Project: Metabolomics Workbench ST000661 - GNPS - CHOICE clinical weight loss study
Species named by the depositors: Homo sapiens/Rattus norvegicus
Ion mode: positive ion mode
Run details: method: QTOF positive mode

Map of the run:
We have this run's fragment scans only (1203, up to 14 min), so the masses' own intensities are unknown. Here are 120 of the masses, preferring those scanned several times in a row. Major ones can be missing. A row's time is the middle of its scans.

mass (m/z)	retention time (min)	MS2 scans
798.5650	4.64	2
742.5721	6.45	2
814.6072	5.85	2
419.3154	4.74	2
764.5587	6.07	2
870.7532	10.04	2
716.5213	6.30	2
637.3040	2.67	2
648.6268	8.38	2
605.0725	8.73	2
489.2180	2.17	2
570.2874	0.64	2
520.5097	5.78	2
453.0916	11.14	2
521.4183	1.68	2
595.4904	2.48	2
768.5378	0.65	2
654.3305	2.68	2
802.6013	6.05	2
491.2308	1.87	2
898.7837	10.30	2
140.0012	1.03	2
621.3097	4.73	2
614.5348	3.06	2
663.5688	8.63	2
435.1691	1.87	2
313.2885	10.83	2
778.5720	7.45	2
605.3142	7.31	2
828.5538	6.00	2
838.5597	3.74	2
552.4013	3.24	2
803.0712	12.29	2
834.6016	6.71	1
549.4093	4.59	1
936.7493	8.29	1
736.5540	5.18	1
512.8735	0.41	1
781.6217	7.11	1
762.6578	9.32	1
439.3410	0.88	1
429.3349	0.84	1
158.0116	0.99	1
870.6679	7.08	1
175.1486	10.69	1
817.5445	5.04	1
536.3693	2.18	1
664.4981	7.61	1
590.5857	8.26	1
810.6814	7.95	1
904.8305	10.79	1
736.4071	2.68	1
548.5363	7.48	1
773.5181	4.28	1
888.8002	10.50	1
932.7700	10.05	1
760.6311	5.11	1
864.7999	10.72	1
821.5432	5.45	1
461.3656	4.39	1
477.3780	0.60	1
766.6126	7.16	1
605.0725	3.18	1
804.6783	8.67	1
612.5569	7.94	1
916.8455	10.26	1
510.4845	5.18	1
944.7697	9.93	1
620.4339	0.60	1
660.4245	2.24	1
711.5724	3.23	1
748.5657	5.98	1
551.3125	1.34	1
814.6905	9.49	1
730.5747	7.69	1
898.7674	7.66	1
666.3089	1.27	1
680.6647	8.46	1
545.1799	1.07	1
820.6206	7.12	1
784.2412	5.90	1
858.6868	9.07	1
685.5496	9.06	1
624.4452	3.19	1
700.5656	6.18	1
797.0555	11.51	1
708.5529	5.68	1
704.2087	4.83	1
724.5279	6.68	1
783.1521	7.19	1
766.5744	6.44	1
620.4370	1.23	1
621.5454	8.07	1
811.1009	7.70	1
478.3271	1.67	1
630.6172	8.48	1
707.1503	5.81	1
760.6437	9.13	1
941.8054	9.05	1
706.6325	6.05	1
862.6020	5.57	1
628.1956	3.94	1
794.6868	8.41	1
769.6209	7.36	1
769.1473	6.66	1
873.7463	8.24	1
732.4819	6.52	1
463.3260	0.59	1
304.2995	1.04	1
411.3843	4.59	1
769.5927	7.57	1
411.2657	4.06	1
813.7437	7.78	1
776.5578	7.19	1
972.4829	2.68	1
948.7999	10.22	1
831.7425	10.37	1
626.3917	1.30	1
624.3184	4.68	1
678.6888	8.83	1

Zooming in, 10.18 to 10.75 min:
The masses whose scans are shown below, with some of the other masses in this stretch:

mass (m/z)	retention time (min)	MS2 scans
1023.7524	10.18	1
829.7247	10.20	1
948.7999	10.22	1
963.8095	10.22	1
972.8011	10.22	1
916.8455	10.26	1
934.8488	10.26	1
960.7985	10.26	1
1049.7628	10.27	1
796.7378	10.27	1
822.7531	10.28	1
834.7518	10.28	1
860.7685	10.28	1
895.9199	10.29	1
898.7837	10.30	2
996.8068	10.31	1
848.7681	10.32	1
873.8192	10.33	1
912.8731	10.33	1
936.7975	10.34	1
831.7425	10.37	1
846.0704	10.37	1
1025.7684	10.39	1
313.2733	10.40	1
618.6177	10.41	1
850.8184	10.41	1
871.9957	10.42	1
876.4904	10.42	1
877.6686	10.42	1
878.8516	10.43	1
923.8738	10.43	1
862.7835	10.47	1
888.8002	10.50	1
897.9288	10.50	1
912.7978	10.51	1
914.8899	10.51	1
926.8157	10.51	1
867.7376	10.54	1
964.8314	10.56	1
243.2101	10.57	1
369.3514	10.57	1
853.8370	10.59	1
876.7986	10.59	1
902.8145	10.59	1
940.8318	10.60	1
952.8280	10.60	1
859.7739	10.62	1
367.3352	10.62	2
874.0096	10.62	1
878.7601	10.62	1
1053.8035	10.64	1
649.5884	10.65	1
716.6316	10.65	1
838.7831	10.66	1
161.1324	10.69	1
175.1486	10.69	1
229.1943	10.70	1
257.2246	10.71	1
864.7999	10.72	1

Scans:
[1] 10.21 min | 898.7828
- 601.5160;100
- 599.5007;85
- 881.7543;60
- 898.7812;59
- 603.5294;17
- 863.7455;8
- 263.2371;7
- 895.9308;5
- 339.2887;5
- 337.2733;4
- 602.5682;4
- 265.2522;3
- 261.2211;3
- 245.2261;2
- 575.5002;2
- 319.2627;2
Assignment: Composition C57H104NO6+; not identified further.

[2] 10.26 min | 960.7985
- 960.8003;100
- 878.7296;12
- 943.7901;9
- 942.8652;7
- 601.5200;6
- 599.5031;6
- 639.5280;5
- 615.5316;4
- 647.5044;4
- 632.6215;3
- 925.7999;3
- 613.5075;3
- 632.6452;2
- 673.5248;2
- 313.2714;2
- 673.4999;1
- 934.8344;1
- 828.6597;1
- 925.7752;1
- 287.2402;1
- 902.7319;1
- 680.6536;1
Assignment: Ion formula probably C62H106NO6+.
Assigned peaks:
960.8003: C62H106NO6+ precursor
902.7319: C59H98O6+•
878.7296: C56H96NO6+
828.6597: C55H88O5+•
680.6536: C43H86NO4+
673.5248: C45H69O4+
647.5044: C43H67O4+
639.5280: C41H69NO4+•
613.5075: C39H67NO4+•
601.5200: C39H69O4+
599.5031: C39H67O4+

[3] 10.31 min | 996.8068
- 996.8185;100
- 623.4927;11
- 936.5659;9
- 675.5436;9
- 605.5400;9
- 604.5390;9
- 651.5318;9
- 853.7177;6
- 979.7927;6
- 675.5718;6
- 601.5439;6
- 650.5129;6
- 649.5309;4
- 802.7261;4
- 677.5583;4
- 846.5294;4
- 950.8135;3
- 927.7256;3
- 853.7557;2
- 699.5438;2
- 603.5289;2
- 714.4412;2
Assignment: Ion formula probably C65H106NO6+. A better scan would help confirm this.
Assigned peaks:
853.7177: C54H95NO6+•
699.5438: C43H73NO6+•
675.5718: C46H75O3+
651.5318: C43H71O4+
650.5129: C42H68NO4+
649.5309: C39H71NO6+•
623.4927: C40H65NO4+•
605.5400: C38H71NO4+•
601.5439: C36H73O6+

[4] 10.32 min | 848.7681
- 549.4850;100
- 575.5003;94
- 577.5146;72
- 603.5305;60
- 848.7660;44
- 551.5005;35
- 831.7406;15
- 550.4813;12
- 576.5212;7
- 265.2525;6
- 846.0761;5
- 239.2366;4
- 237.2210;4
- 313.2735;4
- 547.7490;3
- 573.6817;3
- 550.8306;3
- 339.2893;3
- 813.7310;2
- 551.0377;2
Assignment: Level 3: TG 50:2 | C53H98O6 | [M+NH4]+. Sum composition; the individual chains are not resolved.
Assigned peaks:
848.7660: C53H102NO6+ precursor
831.7406: C53H99O6+
576.5212: C33H70NO6+
550.4813: C34H64NO4+
265.2525: C18H33O+

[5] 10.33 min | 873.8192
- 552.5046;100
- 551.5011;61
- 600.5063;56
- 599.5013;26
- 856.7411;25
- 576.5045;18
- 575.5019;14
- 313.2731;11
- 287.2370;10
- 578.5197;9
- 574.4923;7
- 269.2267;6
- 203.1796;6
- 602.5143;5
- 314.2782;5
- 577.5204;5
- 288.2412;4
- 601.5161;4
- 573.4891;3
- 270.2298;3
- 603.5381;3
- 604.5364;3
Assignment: Ion formula probably C57H109O5+. This spectrum alone may not be enough to confirm it.

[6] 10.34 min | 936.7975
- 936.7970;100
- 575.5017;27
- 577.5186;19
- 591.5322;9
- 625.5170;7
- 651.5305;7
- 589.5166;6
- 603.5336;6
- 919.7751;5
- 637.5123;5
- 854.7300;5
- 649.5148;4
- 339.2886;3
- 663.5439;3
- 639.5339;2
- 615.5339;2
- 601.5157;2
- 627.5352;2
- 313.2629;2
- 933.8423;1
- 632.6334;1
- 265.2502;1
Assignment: triacylglycerol; TG 57:7; C60H102O6; [M+NH4]+. Only the total of carbons and double bonds is known.
Assigned peaks:
936.7970: C60H106NO6+ precursor
919.7751: C60H103O6+
854.7300: C54H96NO6+
639.5339: C42H71O4+
632.6334: C42H82NO2+
627.5352: C41H71O4+
625.5170: C41H69O4+
615.5339: C40H71O4+
603.5336: C39H71O4+
591.5322: C38H71O4+
589.5166: C38H69O4+
577.5186: C37H69O4+
575.5017: C37H67O4+
339.2886: C21H39O3+

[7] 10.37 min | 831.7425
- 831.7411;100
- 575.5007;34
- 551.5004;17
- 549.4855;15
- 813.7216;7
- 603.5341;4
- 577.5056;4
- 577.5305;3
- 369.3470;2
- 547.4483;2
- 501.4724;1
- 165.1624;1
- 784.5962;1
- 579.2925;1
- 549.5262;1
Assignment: Appears at about the same time as scan 4, and the two masses fit one molecule, C53H98O6, as [M+NH4]+ there and [M+H]+ here. The ion is then C53H99O6+.

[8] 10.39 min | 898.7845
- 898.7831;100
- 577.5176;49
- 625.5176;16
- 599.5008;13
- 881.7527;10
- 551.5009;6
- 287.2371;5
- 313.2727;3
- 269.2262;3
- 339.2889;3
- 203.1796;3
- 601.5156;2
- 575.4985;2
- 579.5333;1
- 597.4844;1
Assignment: Composition C57H104NO6+; not identified further. Class: Glycerolipids.
Assigned peaks:
898.7831: C57H104NO6+ precursor
625.5176: C41H69O4+
599.5008: C39H67O4+
577.5176: C37H69O4+
339.2889: C21H39O3+
313.2727: C19H37O3+
287.2371: C20H31O+
269.2262: C20H29+
203.1796: C15H23+

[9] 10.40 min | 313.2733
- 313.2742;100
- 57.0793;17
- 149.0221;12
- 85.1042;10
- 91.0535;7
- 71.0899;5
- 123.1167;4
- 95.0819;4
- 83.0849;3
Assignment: Small ions: 123.1167 C9H15+, 83.0849 C6H11+. Formula: undetermined. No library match.

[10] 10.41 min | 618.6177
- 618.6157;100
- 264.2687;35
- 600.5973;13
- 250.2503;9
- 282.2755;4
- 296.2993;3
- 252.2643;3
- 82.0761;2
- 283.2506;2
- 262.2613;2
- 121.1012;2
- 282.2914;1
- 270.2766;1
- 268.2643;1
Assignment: Lipid: Cer 18:1;O2/23:0 (C41H81NO3, [M+H-H2O]+).
Assigned peaks:
618.6157: C41H80NO2+ precursor
264.2687: C18H34N+
121.1012: C9H13+

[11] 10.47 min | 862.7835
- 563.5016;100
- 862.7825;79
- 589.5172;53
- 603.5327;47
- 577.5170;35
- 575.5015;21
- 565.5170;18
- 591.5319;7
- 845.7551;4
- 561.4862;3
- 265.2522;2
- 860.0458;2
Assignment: triacylglycerol; TG 51:2; C54H100O6; [M+NH4]+. Sum composition; the individual chains are not resolved.
Assigned peaks:
862.7825: C54H104NO6+ precursor
603.5327: C39H71O4+
589.5172: C38H69O4+
577.5170: C37H69O4+
575.5015: C37H67O4+
565.5170: C36H69O4+
563.5016: C36H67O4+

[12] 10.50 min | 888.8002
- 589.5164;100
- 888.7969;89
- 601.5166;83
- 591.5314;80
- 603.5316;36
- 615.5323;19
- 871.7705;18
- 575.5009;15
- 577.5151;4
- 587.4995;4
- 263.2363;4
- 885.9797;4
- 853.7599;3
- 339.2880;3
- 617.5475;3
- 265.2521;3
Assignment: Level 3: TG 53:3 | C56H102O6 | [M+NH4]+. Only the total of carbons and double bonds is known.
Assigned peaks:
888.7969: C56H106NO6+ precursor
615.5323: C40H71O4+
601.5166: C39H69O4+
575.5009: C37H67O4+

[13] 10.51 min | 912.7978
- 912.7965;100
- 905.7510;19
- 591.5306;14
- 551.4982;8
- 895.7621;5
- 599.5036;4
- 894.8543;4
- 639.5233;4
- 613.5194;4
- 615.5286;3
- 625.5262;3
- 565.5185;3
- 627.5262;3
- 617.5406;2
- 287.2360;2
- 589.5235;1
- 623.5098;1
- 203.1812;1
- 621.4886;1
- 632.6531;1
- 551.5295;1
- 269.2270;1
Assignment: Composition C58H106NO6+; not identified further.

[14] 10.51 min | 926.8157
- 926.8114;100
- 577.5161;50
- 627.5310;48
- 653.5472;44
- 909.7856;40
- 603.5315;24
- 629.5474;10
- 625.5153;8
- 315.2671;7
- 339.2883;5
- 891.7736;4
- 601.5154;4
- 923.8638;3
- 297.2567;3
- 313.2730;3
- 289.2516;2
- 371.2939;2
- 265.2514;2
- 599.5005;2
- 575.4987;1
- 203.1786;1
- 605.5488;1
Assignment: Precursor ion composition C59H108NO6+; no structure assigned.
Assigned peaks:
926.8114: C59H108NO6+ precursor
339.2883: C21H39O3+
315.2671: C22H35O+
313.2730: C19H37O3+
297.2567: C22H33+

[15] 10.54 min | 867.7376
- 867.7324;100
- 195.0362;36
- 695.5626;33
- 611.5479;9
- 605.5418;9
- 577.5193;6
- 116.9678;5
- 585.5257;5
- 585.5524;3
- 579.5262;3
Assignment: Elutes with scan 11, and together they fit one molecule, C54H100O6, as [M+NH4]+ there and [M+Na]+ here. The ion is then C54H100NaO6+.

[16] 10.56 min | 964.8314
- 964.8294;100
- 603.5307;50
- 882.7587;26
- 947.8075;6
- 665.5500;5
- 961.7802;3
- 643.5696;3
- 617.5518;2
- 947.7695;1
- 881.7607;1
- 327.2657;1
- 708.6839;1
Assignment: Composition C62H110NO6+; not identified further.

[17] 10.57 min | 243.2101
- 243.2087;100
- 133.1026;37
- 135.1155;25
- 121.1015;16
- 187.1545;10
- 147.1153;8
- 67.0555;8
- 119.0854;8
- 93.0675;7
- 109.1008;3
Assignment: Small ions: 121.1015 C9H13+, 119.0854 C9H11+, 109.1008 C8H13+. Formula: undetermined. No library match.

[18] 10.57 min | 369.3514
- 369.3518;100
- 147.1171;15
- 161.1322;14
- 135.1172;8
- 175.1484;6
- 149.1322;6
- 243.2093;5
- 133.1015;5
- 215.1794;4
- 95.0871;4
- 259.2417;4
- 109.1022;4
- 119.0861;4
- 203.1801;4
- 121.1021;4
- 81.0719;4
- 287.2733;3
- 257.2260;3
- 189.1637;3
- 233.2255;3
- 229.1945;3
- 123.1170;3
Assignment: Composition C27H45+; not identified further.
Assigned peaks:
369.3518: C27H45+ precursor
287.2733: C21H35+
259.2417: C19H31+
257.2260: C19H29+
233.2255: C17H29+
229.1945: C17H25+
215.1794: C16H23+
203.1801: C15H23+
189.1637: C14H21+
175.1484: C13H19+
161.1322: C12H17+
149.1322: C11H17+
147.1171: C11H15+
135.1172: C10H15+
133.1015: C10H13+
123.1170: C9H15+
121.1021: C9H13+
119.0861: C9H11+
109.1022: C8H13+

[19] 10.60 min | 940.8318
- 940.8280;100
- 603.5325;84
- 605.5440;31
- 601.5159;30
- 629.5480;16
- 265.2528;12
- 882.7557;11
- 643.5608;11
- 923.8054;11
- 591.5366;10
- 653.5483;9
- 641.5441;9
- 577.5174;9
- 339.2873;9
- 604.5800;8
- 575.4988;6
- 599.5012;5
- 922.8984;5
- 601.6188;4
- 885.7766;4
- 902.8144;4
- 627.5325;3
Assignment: [M+NH4]+ of TG 57:5, C60H106O6 (rule-based lipid annotation).
Assigned peaks:
940.8280: C60H110NO6+ precursor
923.8054: C60H107O6+
902.8144: C57H108NO6+
882.7557: C56H100NO6+
653.5483: C43H73O4+
629.5480: C41H73O4+
603.5325: C39H71O4+
599.5012: C39H67O4+
591.5366: C38H71O4+
577.5174: C37H69O4+
265.2528: C18H33O+

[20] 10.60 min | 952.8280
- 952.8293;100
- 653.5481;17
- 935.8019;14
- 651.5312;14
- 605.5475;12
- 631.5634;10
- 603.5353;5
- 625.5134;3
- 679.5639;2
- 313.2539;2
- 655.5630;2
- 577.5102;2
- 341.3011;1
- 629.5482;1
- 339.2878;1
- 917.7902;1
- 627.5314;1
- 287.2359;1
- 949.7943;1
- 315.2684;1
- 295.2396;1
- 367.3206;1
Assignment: Composition C61H110NO6+; not identified further.

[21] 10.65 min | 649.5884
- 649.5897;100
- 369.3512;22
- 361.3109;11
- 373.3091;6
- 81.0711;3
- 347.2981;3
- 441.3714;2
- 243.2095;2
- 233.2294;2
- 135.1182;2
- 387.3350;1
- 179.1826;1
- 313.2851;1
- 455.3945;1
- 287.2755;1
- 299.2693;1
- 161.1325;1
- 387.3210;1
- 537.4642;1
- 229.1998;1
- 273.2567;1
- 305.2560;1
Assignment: Tentatively the lipid CE 18:2 (C45H76O2, [M+H]+).
Assigned peaks:
649.5897: C45H77O2+ precursor
537.4642: C37H61O2+
441.3714: C30H49O2+
373.3091: C25H41O2+
369.3512: C27H45+
361.3109: C24H41O2+
287.2755: C21H35+
273.2567: C20H33+
161.1325: C12H17+
135.1182: C10H15+
81.0711: C6H9+

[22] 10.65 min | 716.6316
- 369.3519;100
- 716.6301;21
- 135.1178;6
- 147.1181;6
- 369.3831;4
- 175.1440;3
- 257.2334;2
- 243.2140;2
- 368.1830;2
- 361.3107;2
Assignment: Fragments are those of a cholesteryl ester. Mass fits CE 22:5, C49H78O2, as [M+NH4]+. Double-bond position and branching are not determined.
Assigned peaks:
716.6301: C49H82NO2+ precursor
369.3519: C27H45+
147.1181: C11H15+
135.1178: C10H15+

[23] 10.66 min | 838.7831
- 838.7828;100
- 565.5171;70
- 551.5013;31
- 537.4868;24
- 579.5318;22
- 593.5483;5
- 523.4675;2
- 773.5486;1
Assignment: [M+NH4]+ of TG 49:0, C52H100O6 (rule-based lipid annotation).
Assigned peaks:
838.7828: C52H104NO6+ precursor
593.5483: C38H73O4+
565.5171: C36H69O4+
551.5013: C35H67O4+
537.4868: C34H65O4+

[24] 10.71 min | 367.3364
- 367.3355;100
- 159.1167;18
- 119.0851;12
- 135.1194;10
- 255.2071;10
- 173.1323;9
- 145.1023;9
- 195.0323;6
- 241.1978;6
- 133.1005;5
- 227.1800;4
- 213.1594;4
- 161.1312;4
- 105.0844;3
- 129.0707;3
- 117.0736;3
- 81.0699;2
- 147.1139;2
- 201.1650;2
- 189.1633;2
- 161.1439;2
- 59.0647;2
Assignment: Composition C27H43+; not identified further. Class: Steroids and steroid derivatives.
Assigned peaks:
367.3355: C27H43+ precursor
227.1800: C17H23+
201.1650: C15H21+
189.1633: C14H21+
173.1323: C13H17+
159.1167: C12H15+
145.1023: C11H13+
133.1005: C10H13+
129.0707: C10H9+
119.0851: C9H11+
81.0699: C6H9+

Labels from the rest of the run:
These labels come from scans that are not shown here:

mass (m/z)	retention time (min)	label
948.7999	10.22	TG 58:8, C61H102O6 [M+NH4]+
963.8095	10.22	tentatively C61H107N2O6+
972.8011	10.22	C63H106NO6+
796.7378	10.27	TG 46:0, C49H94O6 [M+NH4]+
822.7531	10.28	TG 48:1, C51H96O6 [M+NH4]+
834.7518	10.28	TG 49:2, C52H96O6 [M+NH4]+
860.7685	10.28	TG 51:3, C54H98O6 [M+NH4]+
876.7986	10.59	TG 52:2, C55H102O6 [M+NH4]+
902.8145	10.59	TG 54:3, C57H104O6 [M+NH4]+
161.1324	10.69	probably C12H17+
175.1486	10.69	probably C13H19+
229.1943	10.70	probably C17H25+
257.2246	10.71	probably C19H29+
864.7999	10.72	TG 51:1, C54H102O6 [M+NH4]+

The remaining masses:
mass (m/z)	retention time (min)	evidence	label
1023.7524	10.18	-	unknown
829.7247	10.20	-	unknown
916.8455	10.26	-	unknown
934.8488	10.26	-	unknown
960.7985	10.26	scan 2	tentatively C62H106NO6+
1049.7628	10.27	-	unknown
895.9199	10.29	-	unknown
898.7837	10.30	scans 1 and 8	probably C57H104NO6+
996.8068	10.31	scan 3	tentatively C65H106NO6+
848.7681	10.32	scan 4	TG 50:2, C53H98O6 [M+NH4]+
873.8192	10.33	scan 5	tentatively C57H109O5+
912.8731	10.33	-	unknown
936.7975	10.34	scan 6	TG 57:7, C60H102O6 [M+NH4]+
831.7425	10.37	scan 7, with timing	probably [M+H]+ of the molecule that gives 848.7681 (TG 50:2)
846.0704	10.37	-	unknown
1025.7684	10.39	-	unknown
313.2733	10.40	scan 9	unknown
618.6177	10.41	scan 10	Cer 18:1;O2/23:0, C41H81NO3 [M+H-H2O]+
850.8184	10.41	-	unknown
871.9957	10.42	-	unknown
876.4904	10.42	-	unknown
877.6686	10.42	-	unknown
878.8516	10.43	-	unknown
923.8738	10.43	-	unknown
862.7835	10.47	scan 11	TG 51:2, C54H100O6 [M+NH4]+
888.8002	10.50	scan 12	TG 53:3, C56H102O6 [M+NH4]+
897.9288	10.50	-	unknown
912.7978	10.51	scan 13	probably C58H106NO6+
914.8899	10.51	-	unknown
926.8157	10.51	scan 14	C59H108NO6+
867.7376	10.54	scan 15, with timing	probably [M+Na]+ of the molecule that gives 862.7835 (TG 51:2)
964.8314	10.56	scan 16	probably C62H110NO6+
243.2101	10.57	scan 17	unknown
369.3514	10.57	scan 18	C27H45+
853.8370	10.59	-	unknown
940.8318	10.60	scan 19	TG 57:5, C60H106O6 [M+NH4]+
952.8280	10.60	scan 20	probably C61H110NO6+
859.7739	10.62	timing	probably [M+H]+ of the molecule that gives 876.7986 (TG 52:2)
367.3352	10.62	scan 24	C27H43+
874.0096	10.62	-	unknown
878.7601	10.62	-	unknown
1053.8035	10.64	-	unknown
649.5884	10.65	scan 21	tentatively CE 18:2, C45H76O2 [M+H]+
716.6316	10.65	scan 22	CE 22:5, C49H78O2 [M+NH4]+
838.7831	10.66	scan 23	TG 49:0, C52H100O6 [M+NH4]+

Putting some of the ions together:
- At 10.32 min, 2 masses probably come from one molecule, TG 50:2 (C53H98O6): 848.7681 [M+NH4]+ and 831.7425 [M+H]+.
- At 10.47 min, 2 masses probably come from one molecule, TG 51:2 (C54H100O6): 862.7835 [M+NH4]+ and 867.7376 [M+Na]+.
- At 10.59 min, 2 masses probably come from one molecule, TG 52:2 (C55H102O6): 876.7986 [M+NH4]+ and 859.7739 [M+H]+.